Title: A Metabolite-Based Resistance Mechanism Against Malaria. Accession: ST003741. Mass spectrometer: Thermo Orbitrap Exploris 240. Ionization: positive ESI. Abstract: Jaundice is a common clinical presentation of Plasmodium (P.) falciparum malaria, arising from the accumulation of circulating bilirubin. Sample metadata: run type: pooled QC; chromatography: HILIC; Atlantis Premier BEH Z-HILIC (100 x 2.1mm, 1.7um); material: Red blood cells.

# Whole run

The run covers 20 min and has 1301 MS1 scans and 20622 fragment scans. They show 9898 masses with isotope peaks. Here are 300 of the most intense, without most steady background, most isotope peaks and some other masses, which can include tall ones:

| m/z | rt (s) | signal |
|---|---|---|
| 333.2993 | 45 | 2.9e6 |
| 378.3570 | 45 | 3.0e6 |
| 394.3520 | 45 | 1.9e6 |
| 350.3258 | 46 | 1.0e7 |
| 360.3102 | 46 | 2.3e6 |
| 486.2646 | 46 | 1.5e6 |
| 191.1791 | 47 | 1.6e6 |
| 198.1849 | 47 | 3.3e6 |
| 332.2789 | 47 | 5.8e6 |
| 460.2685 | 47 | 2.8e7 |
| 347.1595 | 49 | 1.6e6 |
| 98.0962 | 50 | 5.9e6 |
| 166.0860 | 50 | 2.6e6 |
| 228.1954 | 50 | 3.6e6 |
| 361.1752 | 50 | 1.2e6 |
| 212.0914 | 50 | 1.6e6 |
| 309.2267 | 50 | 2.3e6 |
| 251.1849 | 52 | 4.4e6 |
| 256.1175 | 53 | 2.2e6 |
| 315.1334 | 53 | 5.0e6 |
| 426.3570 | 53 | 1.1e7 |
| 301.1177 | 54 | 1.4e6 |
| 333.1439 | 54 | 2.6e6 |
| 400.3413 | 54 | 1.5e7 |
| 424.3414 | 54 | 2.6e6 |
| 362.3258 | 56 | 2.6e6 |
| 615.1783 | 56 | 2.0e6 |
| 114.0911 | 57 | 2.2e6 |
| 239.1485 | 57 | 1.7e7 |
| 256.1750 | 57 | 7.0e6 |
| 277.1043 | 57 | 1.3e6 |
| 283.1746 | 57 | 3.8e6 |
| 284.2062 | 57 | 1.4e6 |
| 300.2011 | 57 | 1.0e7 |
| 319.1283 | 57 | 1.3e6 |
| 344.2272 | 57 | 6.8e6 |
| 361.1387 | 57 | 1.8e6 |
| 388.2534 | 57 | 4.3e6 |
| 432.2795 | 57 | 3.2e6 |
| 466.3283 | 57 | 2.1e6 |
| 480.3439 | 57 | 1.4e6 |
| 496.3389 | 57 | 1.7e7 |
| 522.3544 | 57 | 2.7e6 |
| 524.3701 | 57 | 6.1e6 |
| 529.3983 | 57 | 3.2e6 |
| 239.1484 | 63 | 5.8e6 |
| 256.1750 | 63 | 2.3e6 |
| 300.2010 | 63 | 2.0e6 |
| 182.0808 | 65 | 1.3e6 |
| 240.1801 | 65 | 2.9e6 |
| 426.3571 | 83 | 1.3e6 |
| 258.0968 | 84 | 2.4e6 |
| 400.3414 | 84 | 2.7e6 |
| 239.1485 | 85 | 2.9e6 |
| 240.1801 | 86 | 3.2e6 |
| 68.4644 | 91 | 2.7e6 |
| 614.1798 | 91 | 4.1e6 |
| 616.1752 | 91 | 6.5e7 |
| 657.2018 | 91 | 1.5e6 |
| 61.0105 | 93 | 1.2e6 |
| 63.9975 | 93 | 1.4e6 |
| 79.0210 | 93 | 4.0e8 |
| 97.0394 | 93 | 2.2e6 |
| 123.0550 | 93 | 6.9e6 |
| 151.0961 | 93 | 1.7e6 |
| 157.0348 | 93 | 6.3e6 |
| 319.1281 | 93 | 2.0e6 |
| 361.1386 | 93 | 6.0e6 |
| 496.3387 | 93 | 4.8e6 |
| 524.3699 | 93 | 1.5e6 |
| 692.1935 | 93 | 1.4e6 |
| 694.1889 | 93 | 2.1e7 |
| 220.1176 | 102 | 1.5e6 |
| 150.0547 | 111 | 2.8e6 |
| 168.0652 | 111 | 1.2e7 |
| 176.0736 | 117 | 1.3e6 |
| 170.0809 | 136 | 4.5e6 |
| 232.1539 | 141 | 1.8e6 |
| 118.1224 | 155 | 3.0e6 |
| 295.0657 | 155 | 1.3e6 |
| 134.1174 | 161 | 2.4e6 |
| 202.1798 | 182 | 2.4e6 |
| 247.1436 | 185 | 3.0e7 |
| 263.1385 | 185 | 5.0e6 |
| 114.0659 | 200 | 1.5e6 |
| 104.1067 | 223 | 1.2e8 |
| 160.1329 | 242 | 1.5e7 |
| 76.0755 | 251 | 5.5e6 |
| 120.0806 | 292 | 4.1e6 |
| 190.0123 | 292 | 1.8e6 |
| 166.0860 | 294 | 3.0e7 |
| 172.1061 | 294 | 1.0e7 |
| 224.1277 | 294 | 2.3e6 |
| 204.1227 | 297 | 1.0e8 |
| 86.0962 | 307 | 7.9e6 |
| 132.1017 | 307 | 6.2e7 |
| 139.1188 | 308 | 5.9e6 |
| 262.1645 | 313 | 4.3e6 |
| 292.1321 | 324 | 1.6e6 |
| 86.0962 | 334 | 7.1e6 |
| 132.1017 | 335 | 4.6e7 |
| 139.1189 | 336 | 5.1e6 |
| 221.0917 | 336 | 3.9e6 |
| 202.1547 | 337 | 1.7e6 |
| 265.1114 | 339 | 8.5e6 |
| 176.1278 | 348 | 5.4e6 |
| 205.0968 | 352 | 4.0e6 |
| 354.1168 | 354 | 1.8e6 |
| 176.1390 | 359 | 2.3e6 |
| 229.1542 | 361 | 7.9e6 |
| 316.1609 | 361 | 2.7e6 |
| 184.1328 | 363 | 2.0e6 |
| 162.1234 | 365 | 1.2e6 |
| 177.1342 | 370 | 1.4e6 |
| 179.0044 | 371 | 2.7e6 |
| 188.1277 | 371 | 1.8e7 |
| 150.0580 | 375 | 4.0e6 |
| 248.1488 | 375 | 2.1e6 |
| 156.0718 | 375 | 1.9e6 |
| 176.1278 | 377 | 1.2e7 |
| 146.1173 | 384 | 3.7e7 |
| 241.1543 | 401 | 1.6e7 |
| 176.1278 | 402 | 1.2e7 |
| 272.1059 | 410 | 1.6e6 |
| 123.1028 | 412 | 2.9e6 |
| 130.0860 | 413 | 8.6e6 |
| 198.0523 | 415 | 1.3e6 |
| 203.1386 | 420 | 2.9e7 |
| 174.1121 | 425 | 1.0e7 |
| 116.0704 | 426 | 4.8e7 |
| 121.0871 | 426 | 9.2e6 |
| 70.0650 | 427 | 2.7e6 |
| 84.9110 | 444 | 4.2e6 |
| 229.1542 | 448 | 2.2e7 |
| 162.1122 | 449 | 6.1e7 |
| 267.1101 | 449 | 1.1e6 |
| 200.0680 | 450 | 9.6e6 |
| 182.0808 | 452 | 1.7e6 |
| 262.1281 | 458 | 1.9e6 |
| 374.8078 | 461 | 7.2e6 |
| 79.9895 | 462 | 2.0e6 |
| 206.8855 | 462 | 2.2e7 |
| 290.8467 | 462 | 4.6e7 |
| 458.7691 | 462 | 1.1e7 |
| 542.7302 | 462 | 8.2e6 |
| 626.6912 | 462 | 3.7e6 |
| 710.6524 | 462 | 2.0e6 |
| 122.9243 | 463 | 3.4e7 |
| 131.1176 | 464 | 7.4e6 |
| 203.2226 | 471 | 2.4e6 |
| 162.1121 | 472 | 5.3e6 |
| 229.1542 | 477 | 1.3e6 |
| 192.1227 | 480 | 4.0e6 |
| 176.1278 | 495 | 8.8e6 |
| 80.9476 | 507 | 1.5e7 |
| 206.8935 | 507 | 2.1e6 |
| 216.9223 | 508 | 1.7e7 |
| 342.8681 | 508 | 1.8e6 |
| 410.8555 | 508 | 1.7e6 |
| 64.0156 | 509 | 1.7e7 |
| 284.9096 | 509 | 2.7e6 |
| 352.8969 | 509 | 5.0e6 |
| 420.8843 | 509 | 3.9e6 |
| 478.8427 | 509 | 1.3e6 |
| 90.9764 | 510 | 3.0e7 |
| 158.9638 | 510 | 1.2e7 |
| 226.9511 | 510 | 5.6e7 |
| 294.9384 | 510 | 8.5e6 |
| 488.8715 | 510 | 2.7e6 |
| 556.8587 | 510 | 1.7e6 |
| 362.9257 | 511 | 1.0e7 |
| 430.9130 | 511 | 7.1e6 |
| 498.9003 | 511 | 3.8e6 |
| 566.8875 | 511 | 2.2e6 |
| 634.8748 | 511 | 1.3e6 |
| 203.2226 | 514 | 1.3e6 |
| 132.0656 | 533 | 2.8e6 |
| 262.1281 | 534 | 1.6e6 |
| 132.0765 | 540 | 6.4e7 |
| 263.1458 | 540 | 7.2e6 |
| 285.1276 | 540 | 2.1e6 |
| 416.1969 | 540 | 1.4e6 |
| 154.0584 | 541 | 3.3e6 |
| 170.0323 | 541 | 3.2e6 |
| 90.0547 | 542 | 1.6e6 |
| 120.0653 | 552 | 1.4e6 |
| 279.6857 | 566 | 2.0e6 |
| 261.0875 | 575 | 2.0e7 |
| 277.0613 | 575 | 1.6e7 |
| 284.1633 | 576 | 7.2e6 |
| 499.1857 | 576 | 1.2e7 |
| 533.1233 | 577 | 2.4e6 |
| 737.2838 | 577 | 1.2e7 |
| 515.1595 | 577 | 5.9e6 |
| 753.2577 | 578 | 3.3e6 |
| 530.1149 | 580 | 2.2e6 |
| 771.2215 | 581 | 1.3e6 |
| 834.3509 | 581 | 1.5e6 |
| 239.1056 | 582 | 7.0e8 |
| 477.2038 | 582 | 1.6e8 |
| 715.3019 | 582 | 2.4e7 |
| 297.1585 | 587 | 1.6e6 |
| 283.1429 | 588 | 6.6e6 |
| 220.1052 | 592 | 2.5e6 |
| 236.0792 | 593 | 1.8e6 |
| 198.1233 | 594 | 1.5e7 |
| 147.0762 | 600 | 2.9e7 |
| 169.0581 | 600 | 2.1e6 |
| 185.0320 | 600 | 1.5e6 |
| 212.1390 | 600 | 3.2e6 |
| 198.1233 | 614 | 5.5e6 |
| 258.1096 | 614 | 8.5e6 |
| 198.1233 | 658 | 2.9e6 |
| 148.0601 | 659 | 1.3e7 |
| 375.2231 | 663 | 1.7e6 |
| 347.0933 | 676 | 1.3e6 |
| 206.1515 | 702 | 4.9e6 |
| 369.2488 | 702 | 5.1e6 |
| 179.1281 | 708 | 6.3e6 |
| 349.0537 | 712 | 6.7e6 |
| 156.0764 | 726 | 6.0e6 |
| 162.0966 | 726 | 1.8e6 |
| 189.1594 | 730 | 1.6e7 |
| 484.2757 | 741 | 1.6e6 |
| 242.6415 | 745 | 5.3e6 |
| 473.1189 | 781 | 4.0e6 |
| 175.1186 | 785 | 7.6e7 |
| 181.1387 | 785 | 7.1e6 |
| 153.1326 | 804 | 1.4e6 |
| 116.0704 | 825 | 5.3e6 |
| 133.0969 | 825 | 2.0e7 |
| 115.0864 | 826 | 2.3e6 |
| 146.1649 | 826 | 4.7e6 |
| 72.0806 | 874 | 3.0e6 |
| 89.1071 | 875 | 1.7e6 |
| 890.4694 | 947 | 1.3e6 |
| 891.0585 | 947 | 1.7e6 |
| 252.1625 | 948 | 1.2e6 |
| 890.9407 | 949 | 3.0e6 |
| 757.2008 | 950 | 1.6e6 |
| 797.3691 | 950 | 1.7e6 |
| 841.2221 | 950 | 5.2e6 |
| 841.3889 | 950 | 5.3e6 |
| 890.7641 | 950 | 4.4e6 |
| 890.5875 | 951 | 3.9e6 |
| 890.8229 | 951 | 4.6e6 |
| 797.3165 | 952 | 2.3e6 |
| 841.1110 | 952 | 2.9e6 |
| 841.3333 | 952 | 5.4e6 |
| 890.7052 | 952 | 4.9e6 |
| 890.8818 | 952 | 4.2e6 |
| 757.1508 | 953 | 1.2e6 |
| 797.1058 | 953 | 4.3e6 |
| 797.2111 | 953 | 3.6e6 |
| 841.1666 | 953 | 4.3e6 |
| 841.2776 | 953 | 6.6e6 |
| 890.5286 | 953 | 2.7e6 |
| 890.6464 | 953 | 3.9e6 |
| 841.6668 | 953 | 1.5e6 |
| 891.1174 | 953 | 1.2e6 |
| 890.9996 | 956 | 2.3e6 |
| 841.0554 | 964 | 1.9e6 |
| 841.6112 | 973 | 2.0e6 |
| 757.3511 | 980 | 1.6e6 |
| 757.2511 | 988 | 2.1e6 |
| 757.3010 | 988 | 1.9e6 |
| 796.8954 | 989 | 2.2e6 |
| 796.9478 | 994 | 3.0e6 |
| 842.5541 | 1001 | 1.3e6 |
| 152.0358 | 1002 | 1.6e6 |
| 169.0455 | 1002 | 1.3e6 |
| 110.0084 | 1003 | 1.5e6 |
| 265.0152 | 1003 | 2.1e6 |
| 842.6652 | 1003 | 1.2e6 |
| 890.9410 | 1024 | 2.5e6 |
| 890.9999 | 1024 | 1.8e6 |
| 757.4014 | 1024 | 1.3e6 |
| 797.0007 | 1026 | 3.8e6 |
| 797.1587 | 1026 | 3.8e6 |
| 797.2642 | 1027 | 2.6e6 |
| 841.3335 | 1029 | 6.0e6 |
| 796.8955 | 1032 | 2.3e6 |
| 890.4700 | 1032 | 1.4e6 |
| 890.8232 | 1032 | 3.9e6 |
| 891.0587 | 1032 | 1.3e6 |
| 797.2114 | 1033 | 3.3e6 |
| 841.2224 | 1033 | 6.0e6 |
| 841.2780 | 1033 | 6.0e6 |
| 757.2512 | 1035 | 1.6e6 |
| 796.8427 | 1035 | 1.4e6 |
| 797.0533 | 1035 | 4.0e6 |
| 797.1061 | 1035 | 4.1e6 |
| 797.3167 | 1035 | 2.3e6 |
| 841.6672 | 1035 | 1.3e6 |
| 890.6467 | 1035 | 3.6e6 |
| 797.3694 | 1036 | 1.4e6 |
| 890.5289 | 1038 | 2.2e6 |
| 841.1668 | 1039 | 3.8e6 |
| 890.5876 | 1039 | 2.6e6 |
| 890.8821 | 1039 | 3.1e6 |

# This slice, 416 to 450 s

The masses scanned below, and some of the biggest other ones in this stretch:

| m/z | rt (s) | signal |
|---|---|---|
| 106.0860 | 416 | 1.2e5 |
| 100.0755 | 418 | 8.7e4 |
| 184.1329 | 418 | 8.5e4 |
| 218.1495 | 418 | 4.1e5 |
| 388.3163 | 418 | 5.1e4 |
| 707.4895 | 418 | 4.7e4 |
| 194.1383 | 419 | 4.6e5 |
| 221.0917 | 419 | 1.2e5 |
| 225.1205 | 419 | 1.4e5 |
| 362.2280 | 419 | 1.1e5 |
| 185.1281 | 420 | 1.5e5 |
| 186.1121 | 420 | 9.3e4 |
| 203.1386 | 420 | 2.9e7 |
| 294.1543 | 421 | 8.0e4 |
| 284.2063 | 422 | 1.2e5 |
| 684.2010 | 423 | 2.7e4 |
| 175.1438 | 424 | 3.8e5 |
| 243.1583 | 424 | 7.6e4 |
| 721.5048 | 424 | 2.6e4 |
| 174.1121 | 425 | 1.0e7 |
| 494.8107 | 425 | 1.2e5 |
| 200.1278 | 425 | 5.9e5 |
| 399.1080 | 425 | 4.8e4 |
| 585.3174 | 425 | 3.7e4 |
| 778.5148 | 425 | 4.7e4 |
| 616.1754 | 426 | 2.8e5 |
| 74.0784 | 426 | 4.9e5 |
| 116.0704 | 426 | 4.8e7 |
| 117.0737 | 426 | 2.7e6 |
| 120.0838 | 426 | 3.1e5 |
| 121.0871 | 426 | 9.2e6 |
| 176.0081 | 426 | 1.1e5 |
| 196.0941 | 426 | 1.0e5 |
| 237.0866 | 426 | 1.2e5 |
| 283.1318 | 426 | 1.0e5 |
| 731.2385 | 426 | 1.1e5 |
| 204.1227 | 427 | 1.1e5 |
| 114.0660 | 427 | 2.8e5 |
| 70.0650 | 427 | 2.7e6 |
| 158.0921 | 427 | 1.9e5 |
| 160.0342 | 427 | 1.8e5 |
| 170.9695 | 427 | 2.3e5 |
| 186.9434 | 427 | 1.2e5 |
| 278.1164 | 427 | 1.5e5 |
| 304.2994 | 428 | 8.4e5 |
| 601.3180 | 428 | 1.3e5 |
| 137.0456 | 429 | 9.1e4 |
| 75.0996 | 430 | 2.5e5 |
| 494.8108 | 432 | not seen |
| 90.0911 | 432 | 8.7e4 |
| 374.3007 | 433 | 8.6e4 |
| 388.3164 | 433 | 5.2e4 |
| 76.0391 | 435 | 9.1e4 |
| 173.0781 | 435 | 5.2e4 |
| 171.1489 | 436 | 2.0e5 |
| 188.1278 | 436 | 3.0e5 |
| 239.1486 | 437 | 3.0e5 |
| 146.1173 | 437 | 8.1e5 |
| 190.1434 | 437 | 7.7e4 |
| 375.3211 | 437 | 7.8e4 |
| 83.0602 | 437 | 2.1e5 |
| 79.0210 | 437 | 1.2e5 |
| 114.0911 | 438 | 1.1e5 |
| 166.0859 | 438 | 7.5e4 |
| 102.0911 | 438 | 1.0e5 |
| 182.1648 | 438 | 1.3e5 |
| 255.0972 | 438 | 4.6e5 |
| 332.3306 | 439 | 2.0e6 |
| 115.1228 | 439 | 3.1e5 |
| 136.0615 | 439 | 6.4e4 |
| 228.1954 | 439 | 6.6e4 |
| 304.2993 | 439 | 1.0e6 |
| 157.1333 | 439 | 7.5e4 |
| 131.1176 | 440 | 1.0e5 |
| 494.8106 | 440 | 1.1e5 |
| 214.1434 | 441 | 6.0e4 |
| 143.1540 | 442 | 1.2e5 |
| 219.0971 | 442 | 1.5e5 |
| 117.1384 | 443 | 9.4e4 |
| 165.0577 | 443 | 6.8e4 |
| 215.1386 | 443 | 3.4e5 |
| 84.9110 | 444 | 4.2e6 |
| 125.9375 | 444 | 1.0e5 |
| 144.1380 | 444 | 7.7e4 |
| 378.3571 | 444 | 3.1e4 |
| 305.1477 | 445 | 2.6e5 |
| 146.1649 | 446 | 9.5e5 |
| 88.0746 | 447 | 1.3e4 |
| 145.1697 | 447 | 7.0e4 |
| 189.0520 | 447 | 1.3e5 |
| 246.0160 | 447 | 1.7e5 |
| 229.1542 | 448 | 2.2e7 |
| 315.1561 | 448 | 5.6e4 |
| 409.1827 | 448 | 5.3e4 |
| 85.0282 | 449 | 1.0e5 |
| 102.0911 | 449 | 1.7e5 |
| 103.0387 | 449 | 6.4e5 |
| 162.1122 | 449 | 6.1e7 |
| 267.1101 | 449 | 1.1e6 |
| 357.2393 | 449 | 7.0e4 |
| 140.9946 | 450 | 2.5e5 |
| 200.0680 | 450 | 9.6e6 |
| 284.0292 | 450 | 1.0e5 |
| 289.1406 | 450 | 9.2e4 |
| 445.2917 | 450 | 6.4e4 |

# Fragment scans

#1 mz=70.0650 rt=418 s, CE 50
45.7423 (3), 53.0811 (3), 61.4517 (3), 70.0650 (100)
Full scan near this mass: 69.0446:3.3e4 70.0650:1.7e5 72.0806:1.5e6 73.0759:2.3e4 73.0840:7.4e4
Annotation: The ion is C4H8N+. May be an in-source fragment.

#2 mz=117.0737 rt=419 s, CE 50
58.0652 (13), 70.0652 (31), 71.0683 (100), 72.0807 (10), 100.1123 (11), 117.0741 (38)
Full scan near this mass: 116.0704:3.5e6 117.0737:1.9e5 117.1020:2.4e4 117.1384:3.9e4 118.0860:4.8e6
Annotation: The ion is C5H10NO2+. The selected precursor is its M+1 isotope peak.

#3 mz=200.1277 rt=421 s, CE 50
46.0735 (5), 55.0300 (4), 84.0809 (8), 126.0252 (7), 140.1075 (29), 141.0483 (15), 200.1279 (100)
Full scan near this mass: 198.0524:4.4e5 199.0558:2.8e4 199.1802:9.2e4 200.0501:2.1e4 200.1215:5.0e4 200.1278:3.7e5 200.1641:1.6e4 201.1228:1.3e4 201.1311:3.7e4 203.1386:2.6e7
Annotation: Tentative composition C10H18NO3+.
Annotated peaks:
  200.1279 C10H18NO3+ (precursor)
  140.1075 C8H14NO+ (C2H4O2 lost)
  84.0809 C5H10N+

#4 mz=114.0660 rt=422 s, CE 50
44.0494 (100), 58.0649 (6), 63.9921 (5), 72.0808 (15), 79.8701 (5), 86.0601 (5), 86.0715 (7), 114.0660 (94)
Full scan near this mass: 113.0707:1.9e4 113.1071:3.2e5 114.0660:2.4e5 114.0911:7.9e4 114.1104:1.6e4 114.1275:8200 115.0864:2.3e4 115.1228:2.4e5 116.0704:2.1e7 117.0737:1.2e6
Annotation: Likely Creatinine, CN1CC(=O)NC1=N (C4H7N3O, [M+H]+).
Annotated peaks:
  114.0660 C4H8N3O+ (precursor)
  86.0715 C3H8N3+ (CO lost)
  58.0649 C3H8N+ (CN2O lost)
  44.0494 C2H6N+ (C2H2N2O lost)
Ranked candidates for C4H7N3O [M+H]+:
  87% Creatinine, CN1CC(=O)NC1=N
  13% other

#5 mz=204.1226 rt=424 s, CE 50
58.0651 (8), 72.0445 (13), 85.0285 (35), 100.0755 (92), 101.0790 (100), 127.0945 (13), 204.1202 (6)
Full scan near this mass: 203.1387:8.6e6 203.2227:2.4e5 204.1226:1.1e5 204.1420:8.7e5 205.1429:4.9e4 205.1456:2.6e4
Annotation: The ion is C9H18NO4+. The spectrum may be mixed.
Annotated peaks:
  100.0755 C5H10NO+
  85.0285 C4H5O2+
  72.0445 C3H6NO+
  58.0651 C3H8N+

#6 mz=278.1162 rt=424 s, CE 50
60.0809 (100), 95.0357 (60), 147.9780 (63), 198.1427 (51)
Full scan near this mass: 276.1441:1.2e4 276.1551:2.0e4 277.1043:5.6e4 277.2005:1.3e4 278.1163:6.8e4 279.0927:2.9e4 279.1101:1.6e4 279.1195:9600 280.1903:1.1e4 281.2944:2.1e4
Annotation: The ion is C10H20N3O4S+. A better scan would help confirm this.
Annotated peaks:
  95.0357 C5H5NO+•
  60.0809 C3H10N+

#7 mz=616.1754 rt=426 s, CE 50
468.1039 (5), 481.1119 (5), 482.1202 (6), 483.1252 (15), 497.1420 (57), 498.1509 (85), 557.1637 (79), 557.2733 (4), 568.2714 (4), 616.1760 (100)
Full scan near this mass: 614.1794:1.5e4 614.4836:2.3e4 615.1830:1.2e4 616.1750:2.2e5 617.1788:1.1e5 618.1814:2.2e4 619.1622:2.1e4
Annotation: Ranked ion formulas (unconfirmed): C28H30N3O13+ 0.09.

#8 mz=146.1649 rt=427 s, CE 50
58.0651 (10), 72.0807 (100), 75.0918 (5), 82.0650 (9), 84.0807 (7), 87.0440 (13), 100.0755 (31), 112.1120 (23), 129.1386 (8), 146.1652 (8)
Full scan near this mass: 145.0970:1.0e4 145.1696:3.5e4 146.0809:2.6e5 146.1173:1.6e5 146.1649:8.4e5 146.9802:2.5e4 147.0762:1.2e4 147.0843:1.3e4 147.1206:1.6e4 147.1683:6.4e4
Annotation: C7H19N3, seen as [M+H]+; assigned to spermidine, NCCCCNCCCN. Likely class: Organonitrogen compounds.
Annotated peaks:
  146.1652 C7H20N3+ (precursor)
  129.1386 C7H17N2+ (NH3 lost)
  75.0918 C3H11N2+ (C4H9N lost)
  72.0807 C4H10N+ (C3H10N2 lost)
  58.0651 C3H8N+ (C4H12N2 lost)
Ranked candidates for C7H19N3 [M+H]+:
  92% spermidine, NCCCCNCCCN
  8% other

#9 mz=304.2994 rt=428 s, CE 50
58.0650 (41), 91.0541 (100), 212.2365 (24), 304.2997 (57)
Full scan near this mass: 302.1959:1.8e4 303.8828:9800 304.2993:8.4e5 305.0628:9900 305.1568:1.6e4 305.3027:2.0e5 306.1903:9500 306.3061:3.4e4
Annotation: Benzododecinium, CCCCCCCCCCCC[N+](C)(C)Cc1ccccc1 or a close isomer (C21H38N, [M]+).
Annotated peaks:
  304.2997 C21H38N+ (precursor)
  212.2365 C14H30N+ (C7H8 lost)
  91.0541 C7H7+
  58.0650 C3H8N+

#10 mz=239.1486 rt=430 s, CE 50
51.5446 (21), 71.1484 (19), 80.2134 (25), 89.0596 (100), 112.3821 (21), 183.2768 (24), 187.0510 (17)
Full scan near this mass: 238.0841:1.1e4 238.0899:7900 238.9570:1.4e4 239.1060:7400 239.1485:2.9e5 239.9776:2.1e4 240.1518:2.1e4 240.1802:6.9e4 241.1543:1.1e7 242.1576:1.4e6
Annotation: The ion is C10H23O6+. A better scan would help confirm this. Some main peaks are unassigned, so the spectrum may be mixed.

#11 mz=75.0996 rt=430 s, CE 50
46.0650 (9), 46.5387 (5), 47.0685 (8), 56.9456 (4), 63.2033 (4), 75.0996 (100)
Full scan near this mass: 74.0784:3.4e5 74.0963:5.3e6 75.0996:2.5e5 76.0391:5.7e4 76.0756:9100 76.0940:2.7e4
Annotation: The ion is C4H12N+. The selected precursor is its M+1 isotope peak.

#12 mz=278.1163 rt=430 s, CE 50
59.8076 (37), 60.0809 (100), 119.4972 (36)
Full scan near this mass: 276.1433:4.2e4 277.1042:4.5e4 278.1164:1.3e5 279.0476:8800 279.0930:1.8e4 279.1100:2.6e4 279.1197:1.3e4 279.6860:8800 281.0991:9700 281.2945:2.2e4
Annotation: The ion is C10H20N3O4S+. A better scan would help confirm this.
Annotated peaks:
  60.0809 C3H10N+

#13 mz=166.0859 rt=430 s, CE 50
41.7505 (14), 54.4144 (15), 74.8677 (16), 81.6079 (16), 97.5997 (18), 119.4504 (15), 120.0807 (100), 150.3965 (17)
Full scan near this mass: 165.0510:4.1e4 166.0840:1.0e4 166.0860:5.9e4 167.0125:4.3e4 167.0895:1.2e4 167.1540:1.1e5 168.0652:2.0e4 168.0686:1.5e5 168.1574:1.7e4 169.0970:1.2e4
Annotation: The ion is C9H12NO2+. A better scan would help confirm this. Some main peaks are unassigned, so the spectrum may be mixed.

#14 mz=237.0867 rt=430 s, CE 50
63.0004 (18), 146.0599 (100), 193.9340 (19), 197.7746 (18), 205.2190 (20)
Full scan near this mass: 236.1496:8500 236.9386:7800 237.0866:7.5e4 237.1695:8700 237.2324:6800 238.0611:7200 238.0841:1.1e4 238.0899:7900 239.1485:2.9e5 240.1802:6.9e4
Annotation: Tentative composition C11H13N2O4+.
Annotated peaks:
  146.0599 C9H8NO+ (C2H5NO3 lost)
Ranked candidates for C11H12N2O4 [M+H]+:
  34% Formylkynurenine, NC(CC(=O)c1ccccc1NC=O)C(=O)O
  66% other

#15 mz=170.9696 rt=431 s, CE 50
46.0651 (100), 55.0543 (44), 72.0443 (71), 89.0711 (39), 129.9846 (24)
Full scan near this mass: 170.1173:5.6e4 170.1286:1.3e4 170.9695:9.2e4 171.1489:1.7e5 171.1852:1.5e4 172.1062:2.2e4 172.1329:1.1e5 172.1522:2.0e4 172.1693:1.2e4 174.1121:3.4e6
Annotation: Unassigned. The spectrum may be mixed.

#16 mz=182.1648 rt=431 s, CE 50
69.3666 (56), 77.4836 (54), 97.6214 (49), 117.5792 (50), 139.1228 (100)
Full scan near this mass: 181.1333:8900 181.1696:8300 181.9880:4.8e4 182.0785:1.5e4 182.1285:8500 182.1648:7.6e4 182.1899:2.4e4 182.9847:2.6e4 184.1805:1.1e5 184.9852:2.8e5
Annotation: The ion is C10H20N3+. A better scan would help confirm this. Some main peaks are unassigned, so the spectrum may be mixed. The spectrum may be mixed.

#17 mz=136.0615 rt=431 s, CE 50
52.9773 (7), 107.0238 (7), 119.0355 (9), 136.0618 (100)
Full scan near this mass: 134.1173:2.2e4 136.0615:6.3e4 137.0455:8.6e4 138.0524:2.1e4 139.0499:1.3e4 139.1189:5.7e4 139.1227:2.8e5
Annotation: The ion is C5H6N5+.

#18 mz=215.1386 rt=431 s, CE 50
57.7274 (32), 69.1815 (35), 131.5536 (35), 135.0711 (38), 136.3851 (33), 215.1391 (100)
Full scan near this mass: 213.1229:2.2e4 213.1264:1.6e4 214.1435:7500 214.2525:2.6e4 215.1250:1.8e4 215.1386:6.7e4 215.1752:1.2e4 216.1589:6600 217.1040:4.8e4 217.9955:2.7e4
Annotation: The ion is C10H19N2O3+. A better scan would help confirm this. Some main peaks are unassigned, so the spectrum may be mixed.

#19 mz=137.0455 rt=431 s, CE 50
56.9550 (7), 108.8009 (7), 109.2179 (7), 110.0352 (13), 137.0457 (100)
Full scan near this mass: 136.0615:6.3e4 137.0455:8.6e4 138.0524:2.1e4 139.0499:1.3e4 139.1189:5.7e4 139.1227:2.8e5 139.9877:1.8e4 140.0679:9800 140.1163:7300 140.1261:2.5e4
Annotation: The ion is C5H5N4O+. A better scan would help confirm this.

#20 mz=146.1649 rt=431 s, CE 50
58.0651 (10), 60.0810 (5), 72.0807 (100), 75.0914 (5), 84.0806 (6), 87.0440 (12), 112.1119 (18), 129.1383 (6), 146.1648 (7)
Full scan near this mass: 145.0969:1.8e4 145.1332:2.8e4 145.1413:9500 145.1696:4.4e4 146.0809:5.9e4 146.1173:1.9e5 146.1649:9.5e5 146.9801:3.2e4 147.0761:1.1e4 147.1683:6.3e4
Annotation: Neutral formula C7H19N3 ([M+H]+); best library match spermidine, SMILES NCCCCNCCCN.
Annotated peaks:
  146.1648 C7H20N3+ (precursor)
  129.1383 C7H17N2+ (NH3 lost)
  75.0914 C3H11N2+ (C4H9N lost)
  72.0807 C4H10N+ (C3H10N2 lost)
  58.0651 C3H8N+ (C4H12N2 lost)

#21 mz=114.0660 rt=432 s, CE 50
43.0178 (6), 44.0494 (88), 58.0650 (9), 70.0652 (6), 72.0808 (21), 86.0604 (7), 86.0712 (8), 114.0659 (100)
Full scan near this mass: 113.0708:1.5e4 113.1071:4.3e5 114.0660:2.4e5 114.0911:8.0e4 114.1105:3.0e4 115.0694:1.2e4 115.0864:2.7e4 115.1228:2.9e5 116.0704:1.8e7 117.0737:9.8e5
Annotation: Likely Creatinine, CN1CC(=O)NC1=N (C4H7N3O, [M+H]+). Likely class: Carboxylic acids and derivatives.
Annotated peaks:
  114.0659 C4H8N3O+ (precursor)
  86.0712 C3H8N3+ (CO lost)
  58.0650 C3H8N+ (CN2O lost)
  44.0494 C2H6N+ (C2H2N2O lost)
  43.0178 C2H3O+ (C2H5N3 lost)
Ranked candidates for C4H7N3O [M+H]+:
  87% Creatinine, CN1CC(=O)NC1=N
  13% other

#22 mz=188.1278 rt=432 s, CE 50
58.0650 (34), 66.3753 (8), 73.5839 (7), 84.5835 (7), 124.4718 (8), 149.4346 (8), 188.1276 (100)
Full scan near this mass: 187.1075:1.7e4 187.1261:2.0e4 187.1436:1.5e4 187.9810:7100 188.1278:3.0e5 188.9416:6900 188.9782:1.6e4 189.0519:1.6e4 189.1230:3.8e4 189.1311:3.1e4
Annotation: The ion is C9H18NO3+. A better scan would help confirm this.

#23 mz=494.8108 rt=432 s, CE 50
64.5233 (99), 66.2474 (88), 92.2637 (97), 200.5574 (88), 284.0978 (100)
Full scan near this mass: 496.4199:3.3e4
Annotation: Likely inorganic or metal-containing ion. A better scan would help confirm this.

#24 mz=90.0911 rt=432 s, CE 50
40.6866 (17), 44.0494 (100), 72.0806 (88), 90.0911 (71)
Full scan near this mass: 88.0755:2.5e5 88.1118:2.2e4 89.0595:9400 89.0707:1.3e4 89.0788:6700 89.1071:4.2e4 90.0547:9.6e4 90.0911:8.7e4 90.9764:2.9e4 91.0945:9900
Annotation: C4H12NO+; most likely C4H11NO as [M+H]+. No structure assigned. The spectrum may be mixed.
Annotated peaks:
  90.0911 C4H12NO+ (precursor)
  72.0806 C4H10N+ (H2O lost)
  44.0494 C2H6N+ (C2H6O lost)
Ranked candidates for C4H11NO [M+H]+:
  21% 2-(ethylamino)ethanol, CCNCCO
  21% Dimethylethanolamine, CN(C)CCO
  58% other

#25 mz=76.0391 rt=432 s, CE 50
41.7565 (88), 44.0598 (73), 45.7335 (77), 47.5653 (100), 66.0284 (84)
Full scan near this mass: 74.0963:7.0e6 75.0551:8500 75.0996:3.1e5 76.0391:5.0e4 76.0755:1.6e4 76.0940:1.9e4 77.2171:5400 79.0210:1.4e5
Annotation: Tentative composition C2H6NO2+. A better scan would help confirm this. Some main peaks are unassigned, so the spectrum may be mixed.

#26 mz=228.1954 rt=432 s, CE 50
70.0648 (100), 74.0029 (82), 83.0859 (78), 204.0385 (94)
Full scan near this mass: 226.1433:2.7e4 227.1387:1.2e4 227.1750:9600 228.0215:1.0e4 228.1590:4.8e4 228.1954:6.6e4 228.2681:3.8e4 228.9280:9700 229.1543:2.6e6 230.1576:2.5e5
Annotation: The ion is C13H26NO2+. The spectrum may be mixed.
Annotated peaks:
  83.0859 C6H11+
  70.0648 C4H8N+

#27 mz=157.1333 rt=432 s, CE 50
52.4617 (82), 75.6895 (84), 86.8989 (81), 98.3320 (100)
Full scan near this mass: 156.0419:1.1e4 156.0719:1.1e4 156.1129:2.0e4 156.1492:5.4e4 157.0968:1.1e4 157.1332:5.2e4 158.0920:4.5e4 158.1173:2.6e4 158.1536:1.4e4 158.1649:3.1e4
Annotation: The ion is C8H17N2O+. A better scan would help confirm this. Some main peaks are unassigned, so the spectrum may be mixed.

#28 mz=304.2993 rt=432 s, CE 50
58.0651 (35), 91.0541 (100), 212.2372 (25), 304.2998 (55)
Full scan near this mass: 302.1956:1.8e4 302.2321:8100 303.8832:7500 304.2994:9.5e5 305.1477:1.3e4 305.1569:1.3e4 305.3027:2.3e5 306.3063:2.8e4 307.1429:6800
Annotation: The ion is C21H38N+.
Annotated peaks:
  304.2998 C21H38N+ (precursor)
  212.2372 C14H30N+ (C7H8 lost)
  91.0541 C7H7+
  58.0651 C3H8N+

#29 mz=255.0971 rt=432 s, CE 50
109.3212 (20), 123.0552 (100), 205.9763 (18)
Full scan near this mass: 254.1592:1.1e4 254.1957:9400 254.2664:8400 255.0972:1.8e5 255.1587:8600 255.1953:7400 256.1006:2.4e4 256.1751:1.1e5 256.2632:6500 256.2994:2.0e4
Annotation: The ion is C11H15N2O5+. A better scan would help confirm this.
Annotated peaks:
  123.0552 C6H7N2O+

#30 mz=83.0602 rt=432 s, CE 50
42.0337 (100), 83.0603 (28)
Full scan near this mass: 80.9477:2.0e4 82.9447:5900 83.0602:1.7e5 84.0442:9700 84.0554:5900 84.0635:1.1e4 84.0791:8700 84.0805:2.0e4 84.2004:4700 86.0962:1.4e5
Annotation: The ion is C4H7N2+. A better scan would help confirm this.
Annotated peaks:
  83.0603 C4H7N2+ (precursor)
  42.0337 C2H4N+ (C2H3N lost)

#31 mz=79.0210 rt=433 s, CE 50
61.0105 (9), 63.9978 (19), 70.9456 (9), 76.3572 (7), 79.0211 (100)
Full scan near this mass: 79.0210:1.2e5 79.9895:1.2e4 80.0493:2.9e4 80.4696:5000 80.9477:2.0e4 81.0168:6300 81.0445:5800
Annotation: Tentatively Dimethyl sulfoxide, C[S+](C)[O-] or a related isomer (C2H6OS, [M+H]+).
Annotated peaks:
  79.0211 C2H7OS+ (precursor)
  61.0105 C2H5S+ (H2O lost)
Ranked candidates for C2H6OS [M+H]+:
  37% Dimethyl sulfoxide, C[S+](C)[O-]
  9% 2-Mercaptoethanol, OCCS
  6% 1-sulfanylethanol, CC(O)S
  48% other

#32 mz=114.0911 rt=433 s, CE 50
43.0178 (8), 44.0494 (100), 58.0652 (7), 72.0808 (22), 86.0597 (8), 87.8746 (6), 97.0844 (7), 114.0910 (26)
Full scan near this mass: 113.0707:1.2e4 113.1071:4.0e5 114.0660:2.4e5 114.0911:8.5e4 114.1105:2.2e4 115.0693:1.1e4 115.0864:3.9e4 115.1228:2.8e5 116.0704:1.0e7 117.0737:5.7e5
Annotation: The ion is C6H12NO+.
Annotated peaks:
  114.0910 C6H12NO+ (precursor)
  86.0597 C4H8NO+ (C2H4 lost)
  72.0808 C4H10N+ (C2H2O lost)
  58.0652 C3H8N+ (C3H4O lost)
  44.0494 C2H6N+ (C4H6O lost)
  43.0178 C2H3O+ (C4H9N lost)

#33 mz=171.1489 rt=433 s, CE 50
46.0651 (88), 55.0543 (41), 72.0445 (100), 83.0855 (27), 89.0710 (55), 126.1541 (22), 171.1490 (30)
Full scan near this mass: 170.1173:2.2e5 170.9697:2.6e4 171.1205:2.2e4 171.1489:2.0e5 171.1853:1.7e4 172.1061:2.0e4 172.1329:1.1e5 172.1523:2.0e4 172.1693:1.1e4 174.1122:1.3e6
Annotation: C9H18N2O, seen as [M+H]+; assigned to 3-Cyclohexyl-1,1-dimethylurea, CN(C)C(=O)NC1CCCCC1.
Annotated peaks:
  171.1490 C9H19N2O+ (precursor)
  89.0710 C3H9N2O+ (C6H10 lost)
  83.0855 C6H11+ (C3H8N2O lost)
  72.0445 C3H6NO+ (C6H13N lost)
  55.0543 C4H7+
  46.0651 C2H8N+
Ranked candidates for C9H18N2O [M+H]+:
  92% 3-Cyclohexyl-1,1-dimethylurea, CN(C)C(=O)NC1CCCCC1
  8% other

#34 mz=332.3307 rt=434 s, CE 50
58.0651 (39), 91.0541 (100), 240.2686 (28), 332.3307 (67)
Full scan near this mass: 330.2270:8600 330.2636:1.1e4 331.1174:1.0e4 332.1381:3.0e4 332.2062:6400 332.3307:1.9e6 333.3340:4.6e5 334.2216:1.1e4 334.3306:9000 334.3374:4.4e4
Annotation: Benzyl-dimethyl-tetradecylammonium, CCCCCCCCCCCCCC[N+](C)(C)Cc1ccccc1 or a close isomer (C23H42N, [M]+).
Annotated peaks:
  332.3307 C23H42N+ (precursor)
  240.2686 C16H34N+ (C7H8 lost)
  91.0541 C7H7+
  58.0651 C3H8N+

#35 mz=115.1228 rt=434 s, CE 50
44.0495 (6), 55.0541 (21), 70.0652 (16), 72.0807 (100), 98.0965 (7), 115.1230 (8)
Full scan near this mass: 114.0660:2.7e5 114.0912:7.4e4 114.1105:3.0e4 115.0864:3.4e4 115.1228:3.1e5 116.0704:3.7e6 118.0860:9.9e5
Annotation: C6H15N2+; most likely C6H14N2 as [M+H]+. No structure assigned.
Annotated peaks:
  115.1230 C6H15N2+ (precursor)
  98.0965 C6H12N+ (NH3 lost)
  72.0807 C4H10N+ (C2H5N lost)
  70.0652 C4H8N+ (C2H7N lost)
  55.0541 C4H7+ (C2H8N2 lost)
  44.0495 C2H6N+ (C4H9N lost)
Ranked candidates for C6H14N2 [M+H]+:
  5% 2,4,5-trimethylimidazolidine, CC1NC(C)C(C)N1
  4% 2-methyl-1,3-diazepane, CC1NCCCCN1
  4% N'-ethenylbutane-1,4-diamine, C=CNCCCCN
  3% 2-(aziridin-1-yl)-2-methylpropan-1-amine, CC(C)(CN)N1CC1
  84% other

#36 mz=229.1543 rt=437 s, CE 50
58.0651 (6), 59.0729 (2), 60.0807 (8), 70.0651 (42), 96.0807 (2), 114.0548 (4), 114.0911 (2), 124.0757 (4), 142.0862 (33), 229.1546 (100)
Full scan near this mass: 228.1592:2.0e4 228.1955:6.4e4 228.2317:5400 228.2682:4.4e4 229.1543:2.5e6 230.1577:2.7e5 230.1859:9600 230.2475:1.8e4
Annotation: The ion is C11H21N2O3+.
Annotated peaks:
  229.1546 C11H21N2O3+ (precursor)
  142.0862 C7H12NO2+ (C4H9NO lost)
  124.0757 C7H10NO+
  114.0911 C6H12NO+
  114.0548 C5H8NO2+
  96.0807 C6H10N+
  70.0651 C4H8N+
  60.0807 C3H10N+
  58.0651 C3H8N+

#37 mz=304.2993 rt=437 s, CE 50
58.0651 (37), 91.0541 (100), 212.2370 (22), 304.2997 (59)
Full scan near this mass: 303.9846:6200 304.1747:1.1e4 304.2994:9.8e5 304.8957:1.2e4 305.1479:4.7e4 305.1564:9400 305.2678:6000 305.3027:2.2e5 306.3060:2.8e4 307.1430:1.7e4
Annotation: Benzododecinium, CCCCCCCCCCCC[N+](C)(C)Cc1ccccc1 or a close isomer (C21H38N, [M]+).
Annotated peaks:
  304.2997 C21H38N+ (precursor)
  212.2370 C14H30N+ (C7H8 lost)
  91.0541 C7H7+
  58.0651 C3H8N+

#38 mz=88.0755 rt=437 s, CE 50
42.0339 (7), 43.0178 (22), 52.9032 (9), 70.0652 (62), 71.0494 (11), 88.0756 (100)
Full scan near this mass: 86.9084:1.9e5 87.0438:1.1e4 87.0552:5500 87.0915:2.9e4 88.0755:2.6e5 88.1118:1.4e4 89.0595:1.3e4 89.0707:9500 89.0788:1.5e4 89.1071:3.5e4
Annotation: The ion is C4H10NO+.
Annotated peaks:
  88.0756 C4H10NO+ (precursor)
  71.0494 C4H7O+ (NH3 lost)
  70.0652 C4H8N+ (H2O lost)
  43.0178 C2H3O+ (C2H7N lost)
  42.0339 C2H4N+ (C2H6O lost)

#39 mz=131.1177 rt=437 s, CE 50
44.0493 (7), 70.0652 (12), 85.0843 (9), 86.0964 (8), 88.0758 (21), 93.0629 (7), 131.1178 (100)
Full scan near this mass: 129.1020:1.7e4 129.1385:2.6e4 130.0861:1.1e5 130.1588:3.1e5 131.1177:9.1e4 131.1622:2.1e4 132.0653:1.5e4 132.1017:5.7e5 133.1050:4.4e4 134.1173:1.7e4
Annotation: The ion is C6H15N2O+.
Annotated peaks:
  131.1178 C6H15N2O+ (precursor)
  88.0758 C4H10NO+ (C2H5N lost)
  86.0964 C5H12N+ (CH3NO lost)
  70.0652 C4H8N+ (C2H7NO lost)
  44.0493 C2H6N+ (C4H9NO lost)

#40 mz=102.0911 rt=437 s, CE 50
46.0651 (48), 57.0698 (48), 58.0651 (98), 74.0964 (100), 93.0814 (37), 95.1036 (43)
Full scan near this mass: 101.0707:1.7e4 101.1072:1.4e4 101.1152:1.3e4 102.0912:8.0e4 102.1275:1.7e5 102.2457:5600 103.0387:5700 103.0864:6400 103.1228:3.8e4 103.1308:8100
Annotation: The ion is C5H12NO+. May be an in-source fragment.
Annotated peaks:
  74.0964 C4H12N+ (CO lost)
  58.0651 C3H8N+ (C2H4O lost)
  57.0698 C4H9+ (CH3NO lost)
  46.0651 C2H8N+ (C3H4O lost)

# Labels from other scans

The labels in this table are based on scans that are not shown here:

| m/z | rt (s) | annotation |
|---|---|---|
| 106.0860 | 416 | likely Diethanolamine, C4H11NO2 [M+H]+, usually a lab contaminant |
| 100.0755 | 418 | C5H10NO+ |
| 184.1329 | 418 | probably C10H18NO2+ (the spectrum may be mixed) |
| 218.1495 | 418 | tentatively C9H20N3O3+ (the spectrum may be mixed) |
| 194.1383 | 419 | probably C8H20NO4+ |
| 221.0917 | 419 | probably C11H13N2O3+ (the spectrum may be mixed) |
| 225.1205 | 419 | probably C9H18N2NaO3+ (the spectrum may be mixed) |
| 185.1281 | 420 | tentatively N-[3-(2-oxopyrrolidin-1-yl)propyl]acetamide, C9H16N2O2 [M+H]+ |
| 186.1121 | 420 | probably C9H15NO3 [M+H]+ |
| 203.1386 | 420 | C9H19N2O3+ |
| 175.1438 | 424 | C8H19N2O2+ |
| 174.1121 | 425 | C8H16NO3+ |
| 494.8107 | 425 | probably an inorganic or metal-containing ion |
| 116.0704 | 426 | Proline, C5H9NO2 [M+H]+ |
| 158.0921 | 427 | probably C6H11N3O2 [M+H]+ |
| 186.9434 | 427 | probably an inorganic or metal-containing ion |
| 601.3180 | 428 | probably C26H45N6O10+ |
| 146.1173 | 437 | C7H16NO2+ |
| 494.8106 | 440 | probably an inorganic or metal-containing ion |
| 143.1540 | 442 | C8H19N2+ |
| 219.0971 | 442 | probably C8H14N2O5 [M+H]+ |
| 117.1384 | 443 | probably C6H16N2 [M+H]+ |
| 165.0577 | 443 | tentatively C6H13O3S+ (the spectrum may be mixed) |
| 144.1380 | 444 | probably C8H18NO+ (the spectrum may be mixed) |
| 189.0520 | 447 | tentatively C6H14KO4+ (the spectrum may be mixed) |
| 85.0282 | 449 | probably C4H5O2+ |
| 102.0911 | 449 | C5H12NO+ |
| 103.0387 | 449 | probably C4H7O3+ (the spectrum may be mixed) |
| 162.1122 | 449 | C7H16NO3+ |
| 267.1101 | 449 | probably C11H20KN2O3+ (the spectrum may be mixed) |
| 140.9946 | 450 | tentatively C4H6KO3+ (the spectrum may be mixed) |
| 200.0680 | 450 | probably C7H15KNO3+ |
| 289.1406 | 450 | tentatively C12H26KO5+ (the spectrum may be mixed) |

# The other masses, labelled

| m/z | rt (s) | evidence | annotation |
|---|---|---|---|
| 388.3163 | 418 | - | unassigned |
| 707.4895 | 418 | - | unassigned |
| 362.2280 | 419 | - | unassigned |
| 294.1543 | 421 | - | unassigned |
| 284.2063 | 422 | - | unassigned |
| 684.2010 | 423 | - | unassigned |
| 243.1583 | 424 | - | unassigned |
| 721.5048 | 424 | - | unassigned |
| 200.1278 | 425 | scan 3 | tentatively C10H18NO3+ |
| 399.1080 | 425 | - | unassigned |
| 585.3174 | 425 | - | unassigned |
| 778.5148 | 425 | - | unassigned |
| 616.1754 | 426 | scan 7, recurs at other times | unassigned (perhaps background, or a peak's tail) |
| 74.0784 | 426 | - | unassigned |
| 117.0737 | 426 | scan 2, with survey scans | probably an isotope peak of 116.0704 |
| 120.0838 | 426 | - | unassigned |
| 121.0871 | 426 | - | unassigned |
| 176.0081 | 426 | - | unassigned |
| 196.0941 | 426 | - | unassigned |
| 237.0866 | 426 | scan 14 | tentatively C11H13N2O4+ |
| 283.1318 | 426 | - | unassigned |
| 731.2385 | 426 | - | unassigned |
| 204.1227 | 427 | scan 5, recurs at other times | C9H18NO4+ (the spectrum may be mixed) (perhaps background, or a peak's tail) |
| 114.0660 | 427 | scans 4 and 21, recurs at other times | likely Creatinine, C4H7N3O [M+H]+ (perhaps background, or a peak's tail) |
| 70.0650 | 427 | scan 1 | probably C4H8N+ |
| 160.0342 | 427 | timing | probably [M+2Na-H]+ of the molecule that gives 116.0704 (Proline) |
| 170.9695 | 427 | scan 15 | unassigned |
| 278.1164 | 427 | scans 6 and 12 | probably C10H20N3O4S+ |
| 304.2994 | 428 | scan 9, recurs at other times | Benzododecinium or an isomer, C21H38N [M]+, usually a lab contaminant (perhaps background, or a peak's tail) |
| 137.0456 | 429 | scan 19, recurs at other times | probably C5H5N4O+ (perhaps background, or a peak's tail) |
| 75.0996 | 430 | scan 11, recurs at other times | perhaps an isotope peak of C4H12N+ (perhaps background, or a peak's tail) |
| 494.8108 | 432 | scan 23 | probably an inorganic or metal-containing ion (not in the survey scan, so doubtful) |
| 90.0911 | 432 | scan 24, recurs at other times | probably C4H11NO [M+H]+ (the spectrum may be mixed) (perhaps background, or a peak's tail) |
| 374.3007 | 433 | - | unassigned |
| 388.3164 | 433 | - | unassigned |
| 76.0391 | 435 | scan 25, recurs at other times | tentatively C2H6NO2+ (the spectrum may be mixed) (perhaps background, or a peak's tail) |
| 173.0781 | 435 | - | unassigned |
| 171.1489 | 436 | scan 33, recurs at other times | 3-Cyclohexyl-1,1-dimethylurea, C9H18N2O [M+H]+ (perhaps background, or a peak's tail) |
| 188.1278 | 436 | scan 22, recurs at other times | probably C9H18NO3+ (perhaps background, or a peak's tail) |
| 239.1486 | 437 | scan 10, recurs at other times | probably C10H23O6+ (the spectrum may be mixed) (perhaps background, or a peak's tail) |
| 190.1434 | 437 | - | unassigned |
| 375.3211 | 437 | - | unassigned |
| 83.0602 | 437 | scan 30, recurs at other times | probably C4H7N2+ (perhaps background, or a peak's tail) |
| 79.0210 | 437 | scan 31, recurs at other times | tentatively Dimethyl sulfoxide or an isomer, C2H6OS [M+H]+, usually a lab contaminant (perhaps background, or a peak's tail) |
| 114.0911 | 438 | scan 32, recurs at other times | C6H12NO+ (perhaps background, or a peak's tail) |
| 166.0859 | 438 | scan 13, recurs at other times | probably C9H12NO2+ (the spectrum may be mixed) (perhaps background, or a peak's tail) |
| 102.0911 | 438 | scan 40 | C5H12NO+ |
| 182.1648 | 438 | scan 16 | probably C10H20N3+ (the spectrum may be mixed) |
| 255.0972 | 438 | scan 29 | probably C11H15N2O5+ |
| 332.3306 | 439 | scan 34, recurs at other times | Benzyl-dimethyl-tetradecylammonium or an isomer, C23H42N [M]+, usually a lab contaminant (perhaps background, or a peak's tail) |
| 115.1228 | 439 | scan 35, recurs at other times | probably C6H14N2 [M+H]+ (perhaps background, or a peak's tail) |
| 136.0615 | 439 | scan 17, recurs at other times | probably C5H6N5+ (perhaps background, or a peak's tail) |
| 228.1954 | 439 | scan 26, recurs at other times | C13H26NO2+ (the spectrum may be mixed) (perhaps background, or a peak's tail) |
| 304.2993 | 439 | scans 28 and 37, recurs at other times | Benzododecinium or an isomer, C21H38N [M]+, usually a lab contaminant (perhaps background, or a peak's tail) |
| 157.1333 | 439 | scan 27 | probably C8H17N2O+ (the spectrum may be mixed) |
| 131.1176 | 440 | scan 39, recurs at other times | C6H15N2O+ (perhaps background, or a peak's tail) |
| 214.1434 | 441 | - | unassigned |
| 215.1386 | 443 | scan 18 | probably C10H19N2O3+ (the spectrum may be mixed) |
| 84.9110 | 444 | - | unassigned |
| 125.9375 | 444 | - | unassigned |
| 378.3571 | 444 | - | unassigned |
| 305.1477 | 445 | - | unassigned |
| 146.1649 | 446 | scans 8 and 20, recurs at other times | spermidine, C7H19N3 [M+H]+ (perhaps background, or a peak's tail) |
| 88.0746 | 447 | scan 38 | C4H10NO+ |
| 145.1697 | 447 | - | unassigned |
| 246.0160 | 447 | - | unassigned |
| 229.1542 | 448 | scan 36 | C11H21N2O3+ |
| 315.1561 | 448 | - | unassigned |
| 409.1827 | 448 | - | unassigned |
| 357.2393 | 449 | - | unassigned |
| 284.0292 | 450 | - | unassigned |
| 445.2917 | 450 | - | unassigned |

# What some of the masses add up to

- At 426 s, 2 masses probably come from one molecule, Proline (C5H9NO2): 116.0704 [M+H]+ and 160.0342 [M+2Na-H]+.